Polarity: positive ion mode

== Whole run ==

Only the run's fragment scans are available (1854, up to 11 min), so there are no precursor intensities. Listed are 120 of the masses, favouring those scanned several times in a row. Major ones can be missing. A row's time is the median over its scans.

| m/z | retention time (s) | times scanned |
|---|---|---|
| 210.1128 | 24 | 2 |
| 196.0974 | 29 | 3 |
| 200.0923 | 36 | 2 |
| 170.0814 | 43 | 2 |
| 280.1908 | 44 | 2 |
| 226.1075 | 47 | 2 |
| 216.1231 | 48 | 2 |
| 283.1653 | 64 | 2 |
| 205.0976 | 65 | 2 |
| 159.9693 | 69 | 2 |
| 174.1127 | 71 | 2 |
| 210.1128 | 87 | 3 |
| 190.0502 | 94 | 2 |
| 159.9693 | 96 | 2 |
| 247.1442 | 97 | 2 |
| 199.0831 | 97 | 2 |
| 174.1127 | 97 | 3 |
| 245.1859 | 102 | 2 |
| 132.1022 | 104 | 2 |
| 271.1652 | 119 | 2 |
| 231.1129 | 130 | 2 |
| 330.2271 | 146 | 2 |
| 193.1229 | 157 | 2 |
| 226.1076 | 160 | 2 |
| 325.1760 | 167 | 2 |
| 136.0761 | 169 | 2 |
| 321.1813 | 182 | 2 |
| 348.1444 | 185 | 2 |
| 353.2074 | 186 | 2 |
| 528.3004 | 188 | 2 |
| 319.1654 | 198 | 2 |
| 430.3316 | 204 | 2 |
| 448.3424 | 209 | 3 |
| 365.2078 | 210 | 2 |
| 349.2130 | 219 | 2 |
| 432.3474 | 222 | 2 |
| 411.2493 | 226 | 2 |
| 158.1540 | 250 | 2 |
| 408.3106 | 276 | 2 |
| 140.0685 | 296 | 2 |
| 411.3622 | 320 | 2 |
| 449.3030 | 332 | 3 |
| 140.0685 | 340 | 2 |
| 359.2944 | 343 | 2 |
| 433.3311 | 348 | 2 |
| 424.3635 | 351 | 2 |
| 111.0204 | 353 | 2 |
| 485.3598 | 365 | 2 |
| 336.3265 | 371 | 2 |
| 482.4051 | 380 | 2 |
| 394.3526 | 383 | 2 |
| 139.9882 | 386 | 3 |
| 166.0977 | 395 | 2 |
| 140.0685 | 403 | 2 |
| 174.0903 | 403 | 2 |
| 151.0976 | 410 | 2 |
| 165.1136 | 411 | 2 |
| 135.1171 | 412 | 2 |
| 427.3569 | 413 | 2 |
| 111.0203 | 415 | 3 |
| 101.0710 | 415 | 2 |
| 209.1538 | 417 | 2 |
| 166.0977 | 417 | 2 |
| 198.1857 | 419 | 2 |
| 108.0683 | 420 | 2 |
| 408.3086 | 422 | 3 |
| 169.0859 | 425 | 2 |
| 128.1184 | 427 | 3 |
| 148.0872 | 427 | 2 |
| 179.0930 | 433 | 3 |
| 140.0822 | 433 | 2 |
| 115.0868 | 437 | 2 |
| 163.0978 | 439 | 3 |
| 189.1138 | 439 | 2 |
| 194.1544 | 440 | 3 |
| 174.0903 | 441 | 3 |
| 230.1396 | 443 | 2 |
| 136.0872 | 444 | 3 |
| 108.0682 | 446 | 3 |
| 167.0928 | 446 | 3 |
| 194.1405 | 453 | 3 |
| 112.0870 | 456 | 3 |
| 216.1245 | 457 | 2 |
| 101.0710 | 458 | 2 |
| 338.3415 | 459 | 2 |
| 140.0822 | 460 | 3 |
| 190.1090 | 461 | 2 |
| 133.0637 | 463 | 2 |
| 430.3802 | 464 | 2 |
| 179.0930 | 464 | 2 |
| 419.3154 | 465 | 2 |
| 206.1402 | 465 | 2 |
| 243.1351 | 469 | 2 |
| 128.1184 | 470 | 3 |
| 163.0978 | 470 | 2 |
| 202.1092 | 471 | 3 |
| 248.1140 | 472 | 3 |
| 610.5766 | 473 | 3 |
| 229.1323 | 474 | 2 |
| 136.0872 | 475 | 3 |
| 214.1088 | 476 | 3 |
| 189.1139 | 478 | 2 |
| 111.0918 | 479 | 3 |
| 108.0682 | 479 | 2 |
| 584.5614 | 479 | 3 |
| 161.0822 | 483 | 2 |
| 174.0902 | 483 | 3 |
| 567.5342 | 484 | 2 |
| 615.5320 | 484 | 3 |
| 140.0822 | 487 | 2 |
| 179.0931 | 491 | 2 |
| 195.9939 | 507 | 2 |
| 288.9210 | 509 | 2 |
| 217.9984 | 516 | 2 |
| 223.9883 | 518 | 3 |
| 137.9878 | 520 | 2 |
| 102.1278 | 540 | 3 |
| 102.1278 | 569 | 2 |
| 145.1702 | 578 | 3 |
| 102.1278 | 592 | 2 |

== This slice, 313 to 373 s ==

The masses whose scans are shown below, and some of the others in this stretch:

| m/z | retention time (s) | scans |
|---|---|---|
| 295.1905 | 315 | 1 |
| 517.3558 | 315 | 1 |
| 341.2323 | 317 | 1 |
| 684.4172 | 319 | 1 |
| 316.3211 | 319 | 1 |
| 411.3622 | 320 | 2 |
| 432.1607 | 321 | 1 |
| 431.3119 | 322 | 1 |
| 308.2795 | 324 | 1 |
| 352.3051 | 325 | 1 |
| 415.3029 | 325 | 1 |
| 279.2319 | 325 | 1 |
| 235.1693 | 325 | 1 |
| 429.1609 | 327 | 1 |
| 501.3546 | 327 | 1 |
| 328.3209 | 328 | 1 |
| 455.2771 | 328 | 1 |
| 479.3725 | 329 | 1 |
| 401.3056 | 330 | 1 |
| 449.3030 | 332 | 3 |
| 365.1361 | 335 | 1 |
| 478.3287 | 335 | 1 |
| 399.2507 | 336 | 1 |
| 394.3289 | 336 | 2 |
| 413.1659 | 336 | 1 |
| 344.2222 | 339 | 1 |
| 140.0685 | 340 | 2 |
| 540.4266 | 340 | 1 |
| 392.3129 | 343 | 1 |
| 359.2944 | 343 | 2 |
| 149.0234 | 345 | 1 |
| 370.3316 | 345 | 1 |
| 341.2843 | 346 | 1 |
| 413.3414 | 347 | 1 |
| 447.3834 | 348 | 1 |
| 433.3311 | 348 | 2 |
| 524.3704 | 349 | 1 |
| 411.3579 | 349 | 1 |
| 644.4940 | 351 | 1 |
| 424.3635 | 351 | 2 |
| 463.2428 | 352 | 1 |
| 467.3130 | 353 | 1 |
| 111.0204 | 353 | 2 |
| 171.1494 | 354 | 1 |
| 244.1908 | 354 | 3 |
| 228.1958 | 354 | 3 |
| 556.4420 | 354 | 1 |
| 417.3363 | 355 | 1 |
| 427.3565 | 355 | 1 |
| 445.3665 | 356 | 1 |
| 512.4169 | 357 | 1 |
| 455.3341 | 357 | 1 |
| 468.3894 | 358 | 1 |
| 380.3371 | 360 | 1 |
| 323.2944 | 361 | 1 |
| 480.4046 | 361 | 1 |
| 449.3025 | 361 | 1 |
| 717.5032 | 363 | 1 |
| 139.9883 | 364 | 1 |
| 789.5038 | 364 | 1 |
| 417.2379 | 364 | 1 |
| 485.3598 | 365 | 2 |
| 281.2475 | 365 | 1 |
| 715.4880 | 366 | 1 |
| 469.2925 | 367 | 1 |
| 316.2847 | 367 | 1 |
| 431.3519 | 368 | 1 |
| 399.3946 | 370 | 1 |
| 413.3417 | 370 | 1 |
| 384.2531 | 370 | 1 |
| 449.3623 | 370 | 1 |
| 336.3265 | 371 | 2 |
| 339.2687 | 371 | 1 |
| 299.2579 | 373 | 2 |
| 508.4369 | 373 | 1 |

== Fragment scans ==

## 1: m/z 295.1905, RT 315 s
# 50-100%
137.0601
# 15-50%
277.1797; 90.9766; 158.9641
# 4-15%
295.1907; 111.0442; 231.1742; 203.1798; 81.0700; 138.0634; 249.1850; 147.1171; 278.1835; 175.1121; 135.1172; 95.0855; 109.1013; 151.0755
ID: The ion is C17H27O4+. Confidence 0.99.
Assigned peaks:
  m/z 81.0700 C6H9+
  m/z 95.0855 C7H11+
  m/z 109.1013 C8H13+
  m/z 111.0442 C6H7O2+
  m/z 135.1172 C10H15+
  m/z 137.0601 C8H9O2+
  m/z 147.1171 C11H15+
  m/z 151.0755 C9H11O2+
  m/z 175.1121 C12H15O+
  m/z 203.1798 C15H23+
  m/z 231.1742 C16H23O+
  m/z 249.1850 C16H25O2+
  m/z 277.1797 C17H25O3+
  m/z 295.1907 C17H27O4+ precursor

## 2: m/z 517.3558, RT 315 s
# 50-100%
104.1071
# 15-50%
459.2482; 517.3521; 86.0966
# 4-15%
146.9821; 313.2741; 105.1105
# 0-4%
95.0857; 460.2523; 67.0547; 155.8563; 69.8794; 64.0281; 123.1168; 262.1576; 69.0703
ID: By mass alone: 104.1071 C5H14NO+, 86.0966 C5H12N+. Possible markers: 104.1071 (choline), 86.0966 (leucine or isoleucine immonium). Formula: undetermined. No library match.

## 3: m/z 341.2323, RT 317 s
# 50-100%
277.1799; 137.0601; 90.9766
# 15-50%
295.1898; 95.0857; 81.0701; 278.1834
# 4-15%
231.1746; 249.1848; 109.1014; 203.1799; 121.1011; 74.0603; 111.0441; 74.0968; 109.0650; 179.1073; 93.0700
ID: C19H33O5+; most likely C19H32O5 as [M+H]+. No structure assigned. Confidence 0.92.
Assigned peaks:
  m/z 81.0701 C6H9+
  m/z 93.0700 C7H9+
  m/z 95.0857 C7H11+
  m/z 109.0650 C7H9O+
  m/z 109.1014 C8H13+
  m/z 111.0441 C6H7O2+
  m/z 121.1011 C9H13+
  m/z 137.0601 C8H9O2+
  m/z 179.1073 C11H15O2+
  m/z 203.1799 C15H23+
  m/z 231.1746 C16H23O+
  m/z 249.1848 C16H25O2+
  m/z 277.1799 C17H25O3+
  m/z 295.1898 C17H27O4+
Possible structures for C19H32O5 [M+H]+ (probability):
  COC(=O)CCCCCCCCCCC1(OC)OC(=O)C(C)=C1C, p=26%
  CCOC(=O)CCCCCCCCCCC1(O)OC(=O)C(C)=C1C (in silico), p=3%
  other, p=71%

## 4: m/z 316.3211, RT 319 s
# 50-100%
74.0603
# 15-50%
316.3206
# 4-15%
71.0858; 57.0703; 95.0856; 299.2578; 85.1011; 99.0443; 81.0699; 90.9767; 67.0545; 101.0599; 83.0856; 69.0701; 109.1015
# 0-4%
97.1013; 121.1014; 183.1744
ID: C19H42NO2+; most likely C19H41NO2 as [M+H]+. No structure assigned. Confidence 0.92.
Assigned peaks:
  m/z 57.0703 C4H9+
  m/z 67.0545 C5H7+
  m/z 69.0701 C5H9+
  m/z 71.0858 C5H11+
  m/z 74.0603 C3H8NO+
  m/z 81.0699 C6H9+
  m/z 83.0856 C6H11+
  m/z 85.1011 C6H13+
  m/z 95.0856 C7H11+
  m/z 101.0599 C5H9O2+
  m/z 109.1015 C8H13+
  m/z 316.3206 C19H42NO2+ precursor

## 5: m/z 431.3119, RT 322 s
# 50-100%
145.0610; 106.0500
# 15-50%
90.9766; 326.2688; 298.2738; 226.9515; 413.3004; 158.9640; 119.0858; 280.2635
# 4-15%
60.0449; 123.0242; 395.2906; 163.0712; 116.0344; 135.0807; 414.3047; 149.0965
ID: C22H43N2O6+; most likely C22H42N2O6 as [M+H]+. No structure assigned. Confidence 0.97. Class: Carboxylic acids and derivatives.
Assigned peaks:
  m/z 60.0449 C2H6NO+
  m/z 106.0500 C3H8NO3+
  m/z 116.0344 C4H6NO3+
  m/z 119.0858 C9H11+
  m/z 135.0807 C9H11O+
  m/z 145.0610 C5H9N2O3+
  m/z 149.0965 C10H13O+
  m/z 163.0712 C5H11N2O4+
  m/z 280.2635 C18H34NO+
  m/z 298.2738 C18H36NO2+
  m/z 326.2688 C19H36NO3+
  m/z 395.2906 C22H39N2O4+
  m/z 413.3004 C22H41N2O5+

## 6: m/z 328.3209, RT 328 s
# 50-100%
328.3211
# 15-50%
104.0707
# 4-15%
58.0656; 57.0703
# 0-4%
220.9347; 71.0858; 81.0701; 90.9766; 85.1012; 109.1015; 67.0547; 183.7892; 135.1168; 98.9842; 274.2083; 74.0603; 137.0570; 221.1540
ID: C20H42NO2+; most likely C20H41NO2 as [M+H]+. No structure assigned. Confidence 0.78.
Assigned peaks:
  m/z 57.0703 C4H9+
  m/z 58.0656 C3H8N+
  m/z 67.0547 C5H7+
  m/z 71.0858 C5H11+
  m/z 74.0603 C3H8NO+
  m/z 81.0701 C6H9+
  m/z 85.1012 C6H13+
  m/z 104.0707 C4H10NO2+
  m/z 109.1015 C8H13+
  m/z 135.1168 C10H15+
  m/z 328.3211 C20H42NO2+ precursor

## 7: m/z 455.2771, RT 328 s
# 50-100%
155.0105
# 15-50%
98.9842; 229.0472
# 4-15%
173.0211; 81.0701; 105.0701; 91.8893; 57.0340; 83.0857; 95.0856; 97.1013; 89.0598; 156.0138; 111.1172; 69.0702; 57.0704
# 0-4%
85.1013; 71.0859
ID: The ion is C21H44O8P+. Confidence 0.98. Class: Glycerophospholipids.
Assigned peaks:
  m/z 57.0340 C3H5O+
  m/z 57.0704 C4H9+
  m/z 69.0702 C5H9+
  m/z 81.0701 C6H9+
  m/z 83.0857 C6H11+
  m/z 89.0598 C4H9O2+
  m/z 95.0856 C7H11+
  m/z 97.1013 C7H13+
  m/z 98.9842 H4O4P+
  m/z 105.0701 C8H9+
  m/z 111.1172 C8H15+
  m/z 155.0105 C3H8O5P+
  m/z 173.0211 C3H10O6P+
  m/z 229.0472 C6H14O7P+

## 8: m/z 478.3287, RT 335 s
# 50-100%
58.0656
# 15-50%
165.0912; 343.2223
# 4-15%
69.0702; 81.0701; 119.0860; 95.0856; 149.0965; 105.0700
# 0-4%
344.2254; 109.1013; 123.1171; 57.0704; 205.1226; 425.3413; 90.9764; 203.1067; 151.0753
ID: By mass alone: 165.0912 C10H13O2+, 149.0965 C10H13O+, 119.0860 C9H11+, 105.0700 C8H9+, 95.0856 C7H11+, 81.0701 C6H9+, 69.0702 C5H9+, 58.0656 C3H8N+. Formula: undetermined. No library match.

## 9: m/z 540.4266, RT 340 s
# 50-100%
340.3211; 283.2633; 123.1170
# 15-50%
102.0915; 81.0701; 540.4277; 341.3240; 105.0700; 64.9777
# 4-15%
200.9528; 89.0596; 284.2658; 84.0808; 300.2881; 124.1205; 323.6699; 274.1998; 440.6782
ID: C31H58NO6+; most likely C31H57NO6 as [M+H]+. No structure assigned. Confidence 0.91. Class: Fatty Acyls.
Assigned peaks:
  m/z 81.0701 C6H9+
  m/z 84.0808 C5H10N+
  m/z 102.0915 C5H12NO+
  m/z 105.0700 C8H9+
  m/z 123.1170 C9H15+
  m/z 283.2633 C18H35O2+
  m/z 340.3211 C21H42NO2+
  m/z 540.4277 C31H58NO6+ precursor
Possible structures for C31H57NO6 [M+H]+ (probability):
  CCCCCCCCCCCCCCCC(=O)OCCN1C(C)(C)CC(OC(=O)CCC(=O)O)CC1(C)C (in silico), p=23%
  other, p=77%

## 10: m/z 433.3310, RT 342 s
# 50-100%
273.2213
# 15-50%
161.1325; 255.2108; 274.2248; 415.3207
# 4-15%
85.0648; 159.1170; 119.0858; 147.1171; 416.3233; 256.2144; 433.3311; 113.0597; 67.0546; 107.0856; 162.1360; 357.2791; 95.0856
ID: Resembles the [M+H]+ spectrum of Tigogenin (CC1CCC2(OC1)OC1CC3C4CCC5CC(O)CCC5(C)C4CCC3(C)C1C2C, m/z 417.3363); the precursor differs by +O. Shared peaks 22, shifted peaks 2. Likely C27H44O4, observed as [M+H]+. Treat the relationship as a lead only.
Assigned peaks:
  m/z 67.0546 C5H7+
  m/z 85.0648 C5H9O+
  m/z 95.0856 C7H11+
  m/z 107.0856 C8H11+
  m/z 119.0858 C9H11+
  m/z 147.1171 C11H15+
  m/z 159.1170 C12H15+
  m/z 161.1325 C12H17+
  m/z 255.2108 C19H27+
  m/z 273.2213 C19H29O+
  m/z 433.3311 C27H45O4+ precursor

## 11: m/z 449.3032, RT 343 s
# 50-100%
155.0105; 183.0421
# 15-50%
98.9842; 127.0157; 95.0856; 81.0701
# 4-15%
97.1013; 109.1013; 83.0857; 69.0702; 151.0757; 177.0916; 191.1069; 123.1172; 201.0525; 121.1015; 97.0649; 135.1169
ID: A weak lead: LPA O-20:2, C23H45O6P, [M+H]+. Confidence 0.65.
Assigned peaks:
  m/z 69.0702 C5H9+
  m/z 81.0701 C6H9+
  m/z 83.0857 C6H11+
  m/z 95.0856 C7H11+
  m/z 97.0649 C6H9O+
  m/z 97.1013 C7H13+
  m/z 98.9842 H4O4P+
  m/z 109.1013 C8H13+
  m/z 121.1015 C9H13+
  m/z 123.1172 C9H15+
  m/z 127.0157 C2H8O4P+
  m/z 135.1169 C10H15+
  m/z 151.0757 C9H11O2+
  m/z 155.0105 C3H8O5P+
  m/z 177.0916 C11H13O2+
  m/z 183.0421 C5H12O5P+
  m/z 191.1069 C12H15O2+
  m/z 201.0525 C5H14O6P+

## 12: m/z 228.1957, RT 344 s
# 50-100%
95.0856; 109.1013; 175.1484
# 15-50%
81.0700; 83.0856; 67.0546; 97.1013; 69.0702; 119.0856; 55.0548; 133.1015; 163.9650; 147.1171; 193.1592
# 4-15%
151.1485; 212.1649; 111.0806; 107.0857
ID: The ion is C13H26NO2+. Confidence 1.00. Class: Fatty Acyls.
Assigned peaks:
  m/z 55.0548 C4H7+
  m/z 67.0546 C5H7+
  m/z 69.0702 C5H9+
  m/z 81.0700 C6H9+
  m/z 83.0856 C6H11+
  m/z 95.0856 C7H11+
  m/z 97.1013 C7H13+
  m/z 107.0857 C8H11+
  m/z 109.1013 C8H13+
  m/z 111.0806 C7H11O+
  m/z 119.0856 C9H11+
  m/z 133.1015 C10H13+
  m/z 147.1171 C11H15+
  m/z 151.1485 C11H19+
  m/z 175.1484 C13H19+
  m/z 193.1592 C13H21O+
  m/z 212.1649 C12H22NO2+

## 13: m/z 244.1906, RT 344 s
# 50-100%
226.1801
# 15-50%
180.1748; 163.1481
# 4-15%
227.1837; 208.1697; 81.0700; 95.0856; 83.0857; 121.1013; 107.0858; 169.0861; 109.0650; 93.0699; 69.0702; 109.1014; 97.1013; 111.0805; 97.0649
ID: C13H26NO3+; most likely C13H25NO3 as [M+H]+. No structure assigned. Confidence 0.96. Class: Fatty Acyls.
Assigned peaks:
  m/z 69.0702 C5H9+
  m/z 81.0700 C6H9+
  m/z 83.0857 C6H11+
  m/z 93.0699 C7H9+
  m/z 95.0856 C7H11+
  m/z 97.0649 C6H9O+
  m/z 97.1013 C7H13+
  m/z 107.0858 C8H11+
  m/z 109.0650 C7H9O+
  m/z 109.1014 C8H13+
  m/z 111.0805 C7H11O+
  m/z 121.1013 C9H13+
  m/z 163.1481 C12H19+
  m/z 180.1748 C12H22N+
  m/z 208.1697 C13H22NO+
  m/z 226.1801 C13H24NO2+
Possible structures for C13H25NO3 [M+H]+ (probability):
  13-amino-13-oxotridecanoic acid, NC(=O)CCCCCCCCCCCC(=O)O (in silico), p=21%
  other, p=79%

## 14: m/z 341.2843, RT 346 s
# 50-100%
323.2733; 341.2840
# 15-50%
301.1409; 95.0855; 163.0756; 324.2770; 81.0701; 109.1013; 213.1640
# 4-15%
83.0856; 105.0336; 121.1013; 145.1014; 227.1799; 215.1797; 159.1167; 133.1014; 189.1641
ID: The ion is C24H37O+. Confidence 0.99. Class: Steroids and steroid derivatives.
Assigned peaks:
  m/z 81.0701 C6H9+
  m/z 83.0856 C6H11+
  m/z 95.0855 C7H11+
  m/z 105.0336 C7H5O+
  m/z 109.1013 C8H13+
  m/z 121.1013 C9H13+
  m/z 133.1014 C10H13+
  m/z 145.1014 C11H13+
  m/z 159.1167 C12H15+
  m/z 189.1641 C14H21+
  m/z 213.1640 C16H21+
  m/z 215.1797 C16H23+
  m/z 227.1799 C17H23+
  m/z 323.2733 C24H35+
  m/z 341.2840 C24H37O+ precursor

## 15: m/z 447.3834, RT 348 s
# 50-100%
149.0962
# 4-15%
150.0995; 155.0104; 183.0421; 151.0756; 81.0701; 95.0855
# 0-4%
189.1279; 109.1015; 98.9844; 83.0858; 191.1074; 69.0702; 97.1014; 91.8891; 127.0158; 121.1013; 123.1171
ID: Level 4: C29H51O3+.
Assigned peaks:
  m/z 81.0701 C6H9+
  m/z 95.0855 C7H11+
  m/z 149.0962 C10H13O+
  m/z 151.0756 C9H11O2+

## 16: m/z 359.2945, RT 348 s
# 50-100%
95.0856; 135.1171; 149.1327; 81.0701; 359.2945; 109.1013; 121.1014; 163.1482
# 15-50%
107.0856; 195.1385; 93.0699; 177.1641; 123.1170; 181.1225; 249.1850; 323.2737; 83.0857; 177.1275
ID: Level 2: Lithocholic acid | C24H40O3 | [M+H-H2O]+ | CC(CCC(=O)O)C1CCC2C3CCC4CC(O)CCC4(C)C3CCC12C. Compound class: Lipids and lipid-like molecules / Steroids and steroid derivatives.
Assigned peaks:
  m/z 81.0701 C6H9+
  m/z 83.0857 C6H11+
  m/z 93.0699 C7H9+
  m/z 95.0856 C7H11+
  m/z 107.0856 C8H11+
  m/z 109.1013 C8H13+
  m/z 121.1014 C9H13+
  m/z 123.1170 C9H15+
  m/z 135.1171 C10H15+
  m/z 149.1327 C11H17+
  m/z 163.1482 C12H19+
  m/z 177.1275 C12H17O+
  m/z 177.1641 C13H21+
  m/z 181.1225 C11H17O2+
  m/z 195.1385 C12H19O2+
  m/z 249.1850 C16H25O2+
  m/z 323.2737 C24H35+
  m/z 359.2945 C24H39O2+ precursor

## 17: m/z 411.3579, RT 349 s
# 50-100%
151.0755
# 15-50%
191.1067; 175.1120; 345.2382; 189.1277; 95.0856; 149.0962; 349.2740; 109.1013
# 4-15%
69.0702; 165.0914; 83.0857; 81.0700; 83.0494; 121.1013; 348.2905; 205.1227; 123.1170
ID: Candidate ion formulas, none certain: C24H47N2O3+, score 0.71. If right, neutral C24H46N2O3, [M+H]+. If C24H47N2O3+: fragment formulas: 348.2905 C22H38NO2+, 205.1227 C13H17O2+, 191.1067 C12H15O2+, 189.1277 C13H17O+, 175.1120 C12H15O+, 165.0914 C10H13O2+, 151.0755 C9H11O2+, 149.0962 C10H13O+, 123.1170 C9H15+, 121.1013 C9H13+, 109.1013 C8H13+, 95.0856 C7H11+, 83.0857 C6H11+, 83.0494 C5H7O+, 81.0700 C6H9+, 69.0702 C5H9+. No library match.

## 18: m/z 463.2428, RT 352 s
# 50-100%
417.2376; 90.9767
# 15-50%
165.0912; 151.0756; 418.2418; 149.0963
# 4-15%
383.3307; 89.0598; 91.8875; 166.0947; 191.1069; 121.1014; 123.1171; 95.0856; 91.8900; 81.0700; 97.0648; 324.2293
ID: Losses from the precursor: CH2O2 to 417.2376. By mass alone: 165.0912 C10H13O2+, 151.0756 C9H11O2+, 149.0963 C10H13O+, 123.1171 C9H15+, 121.1014 C9H13+, 97.0648 C6H9O+, 95.0856 C7H11+, 89.0598 C4H9O2+, 81.0700 C6H9+. Formula: undetermined. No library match.

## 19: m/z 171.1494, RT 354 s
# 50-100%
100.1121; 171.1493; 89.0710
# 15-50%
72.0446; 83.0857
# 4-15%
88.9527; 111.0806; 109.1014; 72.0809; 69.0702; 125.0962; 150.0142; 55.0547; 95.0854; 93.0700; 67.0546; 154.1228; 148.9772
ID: C9H19N2O+; most likely C9H18N2O as [M+H]+. No structure assigned. Confidence 0.90.
Assigned peaks:
  m/z 55.0547 C4H7+
  m/z 67.0546 C5H7+
  m/z 69.0702 C5H9+
  m/z 72.0446 C3H6NO+
  m/z 72.0809 C4H10N+
  m/z 83.0857 C6H11+
  m/z 89.0710 C3H9N2O+
  m/z 93.0700 C7H9+
  m/z 95.0854 C7H11+
  m/z 100.1121 C6H14N+
  m/z 109.1014 C8H13+
  m/z 111.0806 C7H11O+
  m/z 125.0962 C8H13O+
  m/z 154.1228 C9H16NO+
  m/z 171.1493 C9H19N2O+ precursor
Possible structures for C9H18N2O [M+H]+ (probability):
  3-amino-N-cyclohexylpropanamide, NCCC(=O)NC1CCCCC1, p=4%
  1-Cyclohexyl-3-ethylurea, CCNC(=O)NC1CCCCC1, p=4%
  2-amino-N-cyclohexylpropanamide, CC(N)C(=O)NC1CCCCC1, p=3%
  other, p=89%

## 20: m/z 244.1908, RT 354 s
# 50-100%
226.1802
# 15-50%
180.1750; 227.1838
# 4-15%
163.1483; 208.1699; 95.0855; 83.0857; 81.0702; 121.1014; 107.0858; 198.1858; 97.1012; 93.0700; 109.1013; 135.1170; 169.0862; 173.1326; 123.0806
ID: C13H26NO3+; most likely C13H25NO3 as [M+H]+. No structure assigned. Confidence 0.97. Class: Fatty Acyls.
Assigned peaks:
  m/z 81.0702 C6H9+
  m/z 83.0857 C6H11+
  m/z 93.0700 C7H9+
  m/z 95.0855 C7H11+
  m/z 97.1012 C7H13+
  m/z 107.0858 C8H11+
  m/z 109.1013 C8H13+
  m/z 121.1014 C9H13+
  m/z 123.0806 C8H11O+
  m/z 135.1170 C10H15+
  m/z 163.1483 C12H19+
  m/z 173.1326 C13H17+
  m/z 180.1750 C12H22N+
  m/z 198.1858 C12H24NO+
  m/z 208.1699 C13H22NO+
  m/z 226.1802 C13H24NO2+
Possible structures for C13H25NO3 [M+H]+ (probability):
  13-amino-13-oxotridecanoic acid, NC(=O)CCCCCCCCCCCC(=O)O (in silico), p=21%
  other, p=79%

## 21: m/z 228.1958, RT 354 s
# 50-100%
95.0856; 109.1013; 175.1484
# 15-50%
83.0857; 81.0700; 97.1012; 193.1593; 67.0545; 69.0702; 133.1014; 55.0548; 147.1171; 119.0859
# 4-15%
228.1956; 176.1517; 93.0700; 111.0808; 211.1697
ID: The ion is C13H26NO2+. Confidence 1.00. Class: Fatty Acyls.
Assigned peaks:
  m/z 55.0548 C4H7+
  m/z 67.0545 C5H7+
  m/z 69.0702 C5H9+
  m/z 81.0700 C6H9+
  m/z 83.0857 C6H11+
  m/z 93.0700 C7H9+
  m/z 95.0856 C7H11+
  m/z 97.1012 C7H13+
  m/z 109.1013 C8H13+
  m/z 111.0808 C7H11O+
  m/z 119.0859 C9H11+
  m/z 133.1014 C10H13+
  m/z 147.1171 C11H15+
  m/z 175.1484 C13H19+
  m/z 193.1593 C13H21O+
  m/z 211.1697 C13H23O2+
  m/z 228.1956 C13H26NO2+ precursor

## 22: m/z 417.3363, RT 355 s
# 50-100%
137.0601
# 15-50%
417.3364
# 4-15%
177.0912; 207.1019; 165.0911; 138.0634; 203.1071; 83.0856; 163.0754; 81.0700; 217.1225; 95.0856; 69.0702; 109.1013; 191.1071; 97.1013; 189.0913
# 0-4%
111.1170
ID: The ion is C27H45O3+. Confidence 0.99.
Assigned peaks:
  m/z 69.0702 C5H9+
  m/z 81.0700 C6H9+
  m/z 83.0856 C6H11+
  m/z 95.0856 C7H11+
  m/z 97.1013 C7H13+
  m/z 109.1013 C8H13+
  m/z 137.0601 C8H9O2+
  m/z 163.0754 C10H11O2+
  m/z 165.0911 C10H13O2+
  m/z 177.0912 C11H13O2+
  m/z 189.0913 C12H13O2+
  m/z 191.1071 C12H15O2+
  m/z 203.1071 C13H15O2+
  m/z 207.1019 C12H15O3+
  m/z 217.1225 C14H17O2+
  m/z 417.3364 C27H45O3+ precursor

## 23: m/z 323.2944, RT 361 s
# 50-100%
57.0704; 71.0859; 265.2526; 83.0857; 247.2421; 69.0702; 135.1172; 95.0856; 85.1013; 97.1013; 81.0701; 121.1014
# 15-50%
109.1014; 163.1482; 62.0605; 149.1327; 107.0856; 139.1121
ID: The ion is C21H39O2+. Confidence 1.00. Class: Fatty Acyls.
Assigned peaks:
  m/z 57.0704 C4H9+
  m/z 69.0702 C5H9+
  m/z 71.0859 C5H11+
  m/z 81.0701 C6H9+
  m/z 83.0857 C6H11+
  m/z 85.1013 C6H13+
  m/z 95.0856 C7H11+
  m/z 97.1013 C7H13+
  m/z 107.0856 C8H11+
  m/z 109.1014 C8H13+
  m/z 121.1014 C9H13+
  m/z 135.1172 C10H15+
  m/z 139.1121 C9H15O+
  m/z 149.1327 C11H17+
  m/z 163.1482 C12H19+
  m/z 247.2421 C18H31+
  m/z 265.2526 C18H33O+

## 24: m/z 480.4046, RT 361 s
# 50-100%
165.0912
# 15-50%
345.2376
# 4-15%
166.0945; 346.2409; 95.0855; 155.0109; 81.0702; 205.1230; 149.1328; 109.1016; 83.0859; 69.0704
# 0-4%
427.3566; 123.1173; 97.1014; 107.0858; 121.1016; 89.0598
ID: C29H54NO4+; most likely C29H50O4 as [M+NH4]+. No structure assigned. Confidence 0.95. Class: Prenol lipids.
Assigned peaks:
  m/z 69.0704 C5H9+
  m/z 81.0702 C6H9+
  m/z 83.0859 C6H11+
  m/z 95.0855 C7H11+
  m/z 109.1016 C8H13+
  m/z 149.1328 C11H17+
  m/z 165.0912 C10H13O2+
  m/z 205.1230 C13H17O2+

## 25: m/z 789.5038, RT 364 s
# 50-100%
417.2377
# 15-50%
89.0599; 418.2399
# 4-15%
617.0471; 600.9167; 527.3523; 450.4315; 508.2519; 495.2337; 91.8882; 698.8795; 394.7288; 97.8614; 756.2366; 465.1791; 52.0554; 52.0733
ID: Tentative composition C38H79O12P2+. Another ion of the same compound would help confirm this.

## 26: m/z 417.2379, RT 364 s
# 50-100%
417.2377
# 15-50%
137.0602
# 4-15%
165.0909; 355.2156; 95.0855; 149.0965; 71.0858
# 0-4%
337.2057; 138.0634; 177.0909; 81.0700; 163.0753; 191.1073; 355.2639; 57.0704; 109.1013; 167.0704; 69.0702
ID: A weak lead: LPA O-16:1, C19H39O6P, [M+Na]+. Another ion of the same compound would help confirm this. Confidence 0.53.
Assigned peaks:
  m/z 57.0704 C4H9+
  m/z 69.0702 C5H9+
  m/z 71.0858 C5H11+
  m/z 81.0700 C6H9+
  m/z 95.0855 C7H11+
  m/z 109.1013 C8H13+
  m/z 137.0602 C8H9O2+
  m/z 149.0965 C10H13O+
  m/z 163.0753 C10H11O2+
  m/z 165.0909 C10H13O2+
  m/z 167.0704 C9H11O3+
  m/z 177.0909 C11H13O2+
  m/z 191.1073 C12H15O2+
  m/z 417.2377 C19H39NaO6P+ precursor

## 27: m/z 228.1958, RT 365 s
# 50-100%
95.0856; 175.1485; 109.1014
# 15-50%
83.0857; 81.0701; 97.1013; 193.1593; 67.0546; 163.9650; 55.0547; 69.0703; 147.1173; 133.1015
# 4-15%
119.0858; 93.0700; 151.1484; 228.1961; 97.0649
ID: The ion is C13H26NO2+. Confidence 1.00. Class: Fatty Acyls.
Assigned peaks:
  m/z 55.0547 C4H7+
  m/z 67.0546 C5H7+
  m/z 69.0703 C5H9+
  m/z 81.0701 C6H9+
  m/z 83.0857 C6H11+
  m/z 93.0700 C7H9+
  m/z 95.0856 C7H11+
  m/z 97.0649 C6H9O+
  m/z 97.1013 C7H13+
  m/z 109.1014 C8H13+
  m/z 119.0858 C9H11+
  m/z 133.1015 C10H13+
  m/z 147.1173 C11H15+
  m/z 151.1484 C11H19+
  m/z 175.1485 C13H19+
  m/z 193.1593 C13H21O+
  m/z 228.1961 C13H26NO2+ precursor

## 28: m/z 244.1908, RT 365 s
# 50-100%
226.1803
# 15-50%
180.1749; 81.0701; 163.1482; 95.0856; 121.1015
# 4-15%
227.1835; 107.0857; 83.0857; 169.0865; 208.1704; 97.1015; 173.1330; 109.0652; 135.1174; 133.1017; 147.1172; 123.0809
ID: C13H26NO3+; most likely C13H25NO3 as [M+H]+. No structure assigned. Confidence 0.94. Class: Fatty Acyls.
Assigned peaks:
  m/z 81.0701 C6H9+
  m/z 83.0857 C6H11+
  m/z 95.0856 C7H11+
  m/z 97.1015 C7H13+
  m/z 107.0857 C8H11+
  m/z 109.0652 C7H9O+
  m/z 121.1015 C9H13+
  m/z 123.0809 C8H11O+
  m/z 133.1017 C10H13+
  m/z 135.1174 C10H15+
  m/z 147.1172 C11H15+
  m/z 163.1482 C12H19+
  m/z 173.1330 C13H17+
  m/z 180.1749 C12H22N+
  m/z 208.1704 C13H22NO+
  m/z 226.1803 C13H24NO2+
Possible structures for C13H25NO3 [M+H]+ (probability):
  13-amino-13-oxotridecanoic acid, NC(=O)CCCCCCCCCCCC(=O)O (in silico), p=21%
  other, p=79%

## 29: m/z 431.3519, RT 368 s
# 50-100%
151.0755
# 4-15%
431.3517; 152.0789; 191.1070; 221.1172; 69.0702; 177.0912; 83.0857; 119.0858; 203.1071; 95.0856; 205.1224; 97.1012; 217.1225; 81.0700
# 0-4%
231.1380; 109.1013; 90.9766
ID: The ion is C28H47O3+. Confidence 1.00. Class: Prenol lipids.
Assigned peaks:
  m/z 69.0702 C5H9+
  m/z 81.0700 C6H9+
  m/z 83.0857 C6H11+
  m/z 95.0856 C7H11+
  m/z 97.1012 C7H13+
  m/z 119.0858 C9H11+
  m/z 151.0755 C9H11O2+
  m/z 177.0912 C11H13O2+
  m/z 191.1070 C12H15O2+
  m/z 203.1071 C13H15O2+
  m/z 205.1224 C13H17O2+
  m/z 217.1225 C14H17O2+
  m/z 221.1172 C13H17O3+
  m/z 431.3517 C28H47O3+ precursor

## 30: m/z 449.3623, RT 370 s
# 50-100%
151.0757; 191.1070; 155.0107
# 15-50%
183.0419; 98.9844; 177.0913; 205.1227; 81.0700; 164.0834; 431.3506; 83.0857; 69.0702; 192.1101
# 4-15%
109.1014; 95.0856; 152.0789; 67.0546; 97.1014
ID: Tentative composition C28H49O4+. Confidence 0.56.
Assigned peaks:
  m/z 67.0546 C5H7+
  m/z 69.0702 C5H9+
  m/z 81.0700 C6H9+
  m/z 83.0857 C6H11+
  m/z 95.0856 C7H11+
  m/z 97.1014 C7H13+
  m/z 109.1014 C8H13+
  m/z 151.0757 C9H11O2+
  m/z 164.0834 C10H12O2+•
  m/z 177.0913 C11H13O2+
  m/z 191.1070 C12H15O2+
  m/z 205.1227 C13H17O2+

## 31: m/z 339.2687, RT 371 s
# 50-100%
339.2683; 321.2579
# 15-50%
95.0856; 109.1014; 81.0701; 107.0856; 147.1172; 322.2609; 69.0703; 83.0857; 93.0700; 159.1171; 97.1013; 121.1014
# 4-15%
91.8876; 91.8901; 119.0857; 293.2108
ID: The ion is best explained as C24H35O+.
Assigned peaks:
  m/z 69.0703 C5H9+
  m/z 81.0701 C6H9+
  m/z 83.0857 C6H11+
  m/z 93.0700 C7H9+
  m/z 95.0856 C7H11+
  m/z 97.1013 C7H13+
  m/z 107.0856 C8H11+
  m/z 109.1014 C8H13+
  m/z 119.0857 C9H11+
  m/z 121.1014 C9H13+
  m/z 147.1172 C11H15+
  m/z 159.1171 C12H15+
  m/z 321.2579 C24H33+
  m/z 339.2683 C24H35O+ precursor

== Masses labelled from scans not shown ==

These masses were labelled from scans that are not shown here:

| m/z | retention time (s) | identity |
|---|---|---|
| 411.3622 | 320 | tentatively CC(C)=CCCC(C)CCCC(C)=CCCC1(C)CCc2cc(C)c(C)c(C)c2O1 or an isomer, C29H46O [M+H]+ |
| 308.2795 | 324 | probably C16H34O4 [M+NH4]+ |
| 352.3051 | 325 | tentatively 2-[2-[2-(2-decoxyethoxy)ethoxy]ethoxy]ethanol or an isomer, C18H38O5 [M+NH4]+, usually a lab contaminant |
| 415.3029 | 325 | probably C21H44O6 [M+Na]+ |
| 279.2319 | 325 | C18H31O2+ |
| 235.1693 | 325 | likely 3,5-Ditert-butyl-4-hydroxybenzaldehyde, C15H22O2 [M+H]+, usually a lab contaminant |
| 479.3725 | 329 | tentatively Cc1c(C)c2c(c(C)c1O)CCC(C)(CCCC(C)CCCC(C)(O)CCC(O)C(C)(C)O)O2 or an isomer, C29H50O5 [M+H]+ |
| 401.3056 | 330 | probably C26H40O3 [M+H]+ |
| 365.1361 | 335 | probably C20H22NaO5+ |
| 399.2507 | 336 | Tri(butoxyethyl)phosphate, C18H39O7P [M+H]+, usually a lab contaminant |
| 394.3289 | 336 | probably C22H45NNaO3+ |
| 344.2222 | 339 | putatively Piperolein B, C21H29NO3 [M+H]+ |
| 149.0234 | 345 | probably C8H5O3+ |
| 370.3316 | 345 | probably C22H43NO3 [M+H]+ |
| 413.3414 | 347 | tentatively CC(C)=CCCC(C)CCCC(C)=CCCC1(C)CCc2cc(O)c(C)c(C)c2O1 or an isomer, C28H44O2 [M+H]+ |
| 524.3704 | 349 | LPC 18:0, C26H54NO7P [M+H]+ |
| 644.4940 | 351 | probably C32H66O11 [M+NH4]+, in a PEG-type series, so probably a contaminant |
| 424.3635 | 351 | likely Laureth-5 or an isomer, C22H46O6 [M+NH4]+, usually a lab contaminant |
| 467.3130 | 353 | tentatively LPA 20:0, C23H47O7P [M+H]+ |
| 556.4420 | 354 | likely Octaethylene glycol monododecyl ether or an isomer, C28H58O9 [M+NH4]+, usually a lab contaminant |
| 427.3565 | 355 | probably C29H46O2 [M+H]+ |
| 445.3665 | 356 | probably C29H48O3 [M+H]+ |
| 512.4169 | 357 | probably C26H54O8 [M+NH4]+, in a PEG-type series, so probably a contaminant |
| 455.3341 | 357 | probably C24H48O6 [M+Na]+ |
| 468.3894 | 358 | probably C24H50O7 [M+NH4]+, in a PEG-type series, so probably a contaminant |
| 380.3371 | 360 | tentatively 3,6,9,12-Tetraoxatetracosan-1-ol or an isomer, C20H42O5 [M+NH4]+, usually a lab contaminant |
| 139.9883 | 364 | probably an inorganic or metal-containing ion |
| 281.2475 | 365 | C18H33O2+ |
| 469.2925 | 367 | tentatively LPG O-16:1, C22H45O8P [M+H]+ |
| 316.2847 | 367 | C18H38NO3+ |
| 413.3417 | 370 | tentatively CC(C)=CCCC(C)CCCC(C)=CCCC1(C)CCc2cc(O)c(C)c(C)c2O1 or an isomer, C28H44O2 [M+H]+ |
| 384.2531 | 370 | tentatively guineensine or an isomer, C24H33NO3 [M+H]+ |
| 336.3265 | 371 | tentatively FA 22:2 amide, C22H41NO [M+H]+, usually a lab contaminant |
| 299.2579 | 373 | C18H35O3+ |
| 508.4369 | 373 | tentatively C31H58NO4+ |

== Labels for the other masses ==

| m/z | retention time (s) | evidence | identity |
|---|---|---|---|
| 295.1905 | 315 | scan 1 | C17H27O4+ |
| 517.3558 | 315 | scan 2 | unknown |
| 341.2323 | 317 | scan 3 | probably C19H32O5 [M+H]+ |
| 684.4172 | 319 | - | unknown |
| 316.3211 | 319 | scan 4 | probably C19H41NO2 [M+H]+ |
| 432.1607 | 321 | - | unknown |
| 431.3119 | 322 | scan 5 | probably C22H42N2O6 [M+H]+ |
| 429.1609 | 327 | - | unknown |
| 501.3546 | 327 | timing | probably [M+Na]+ of the molecule that gives 479.3725 (C29H50O5) |
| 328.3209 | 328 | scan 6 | probably C20H41NO2 [M+H]+ |
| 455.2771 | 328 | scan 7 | C21H44O8P+ |
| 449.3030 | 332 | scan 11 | tentatively LPA O-20:2, C23H45O6P [M+H]+ |
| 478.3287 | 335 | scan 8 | unknown |
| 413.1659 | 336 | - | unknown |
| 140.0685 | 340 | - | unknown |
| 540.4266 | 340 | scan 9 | probably C31H57NO6 [M+H]+ |
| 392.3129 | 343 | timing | probably [M+Na]+ of the molecule that gives 370.3316 (C22H43NO3) |
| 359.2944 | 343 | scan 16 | putatively Lithocholic acid, C24H40O3 [M+H-H2O]+ |
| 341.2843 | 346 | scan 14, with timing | probably [M+H-2H2O]+ of the molecule that gives 359.2944 (putatively Lithocholic acid) |
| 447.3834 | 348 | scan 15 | C29H51O3+ |
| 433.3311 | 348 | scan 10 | probably C27H44O4 [M+H]+ |
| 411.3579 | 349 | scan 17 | unknown |
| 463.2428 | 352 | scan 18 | unknown |
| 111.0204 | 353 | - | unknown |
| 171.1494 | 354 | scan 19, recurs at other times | probably C9H18N2O [M+H]+ (perhaps background, or a peak's tail) |
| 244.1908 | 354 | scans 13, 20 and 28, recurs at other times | probably C13H25NO3 [M+H]+ (perhaps background, or a peak's tail) |
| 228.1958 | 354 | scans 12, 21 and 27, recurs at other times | C13H26NO2+ (perhaps background, or a peak's tail) |
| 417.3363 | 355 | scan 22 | C27H45O3+ |
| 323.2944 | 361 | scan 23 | C21H39O2+ |
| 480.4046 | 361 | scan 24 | probably C29H50O4 [M+NH4]+ |
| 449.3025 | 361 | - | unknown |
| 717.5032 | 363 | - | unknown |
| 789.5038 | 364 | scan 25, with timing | probably [2M+H]+ of the molecule that gives 417.2379 (tentatively LPA O-16:1) |
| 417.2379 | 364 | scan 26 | tentatively LPA O-16:1, C19H39O6P [M+Na]+ |
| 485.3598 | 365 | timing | probably [M+Na]+ of the molecule that gives 480.4046 (C29H50O4) |
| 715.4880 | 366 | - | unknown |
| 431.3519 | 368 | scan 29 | C28H47O3+ |
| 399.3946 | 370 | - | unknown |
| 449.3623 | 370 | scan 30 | tentatively C28H49O4+ |
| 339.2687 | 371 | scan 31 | C24H35O+ |

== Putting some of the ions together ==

- At 329 s, 2 masses probably come from one molecule, tentatively Cc1c(C)c2c(c(C)c1O)CCC(C)(CCCC(C)CCCC(C)(O)CCC(O)C(C)(C)O)O2 or an isomer (C29H50O5): 479.3725 [M+H]+ and 501.3546 [M+Na]+.
- At 343 s, 2 masses probably come from one molecule, putatively Lithocholic acid (C24H40O3): 359.2944 [M+H-H2O]+ and 341.2843 [M+H-2H2O]+.
- At 345 s, 2 masses probably come from one molecule, C22H43NO3: 370.3316 [M+H]+ and 392.3129 [M+Na]+.
- At 361 s, 2 masses probably come from one molecule, C29H50O4: 480.4046 [M+NH4]+ and 485.3598 [M+Na]+.
- At 364 s, 2 masses probably come from one molecule, tentatively LPA O-16:1 (C19H39O6P): 417.2379 [M+Na]+ and 789.5038 [2M+H]+.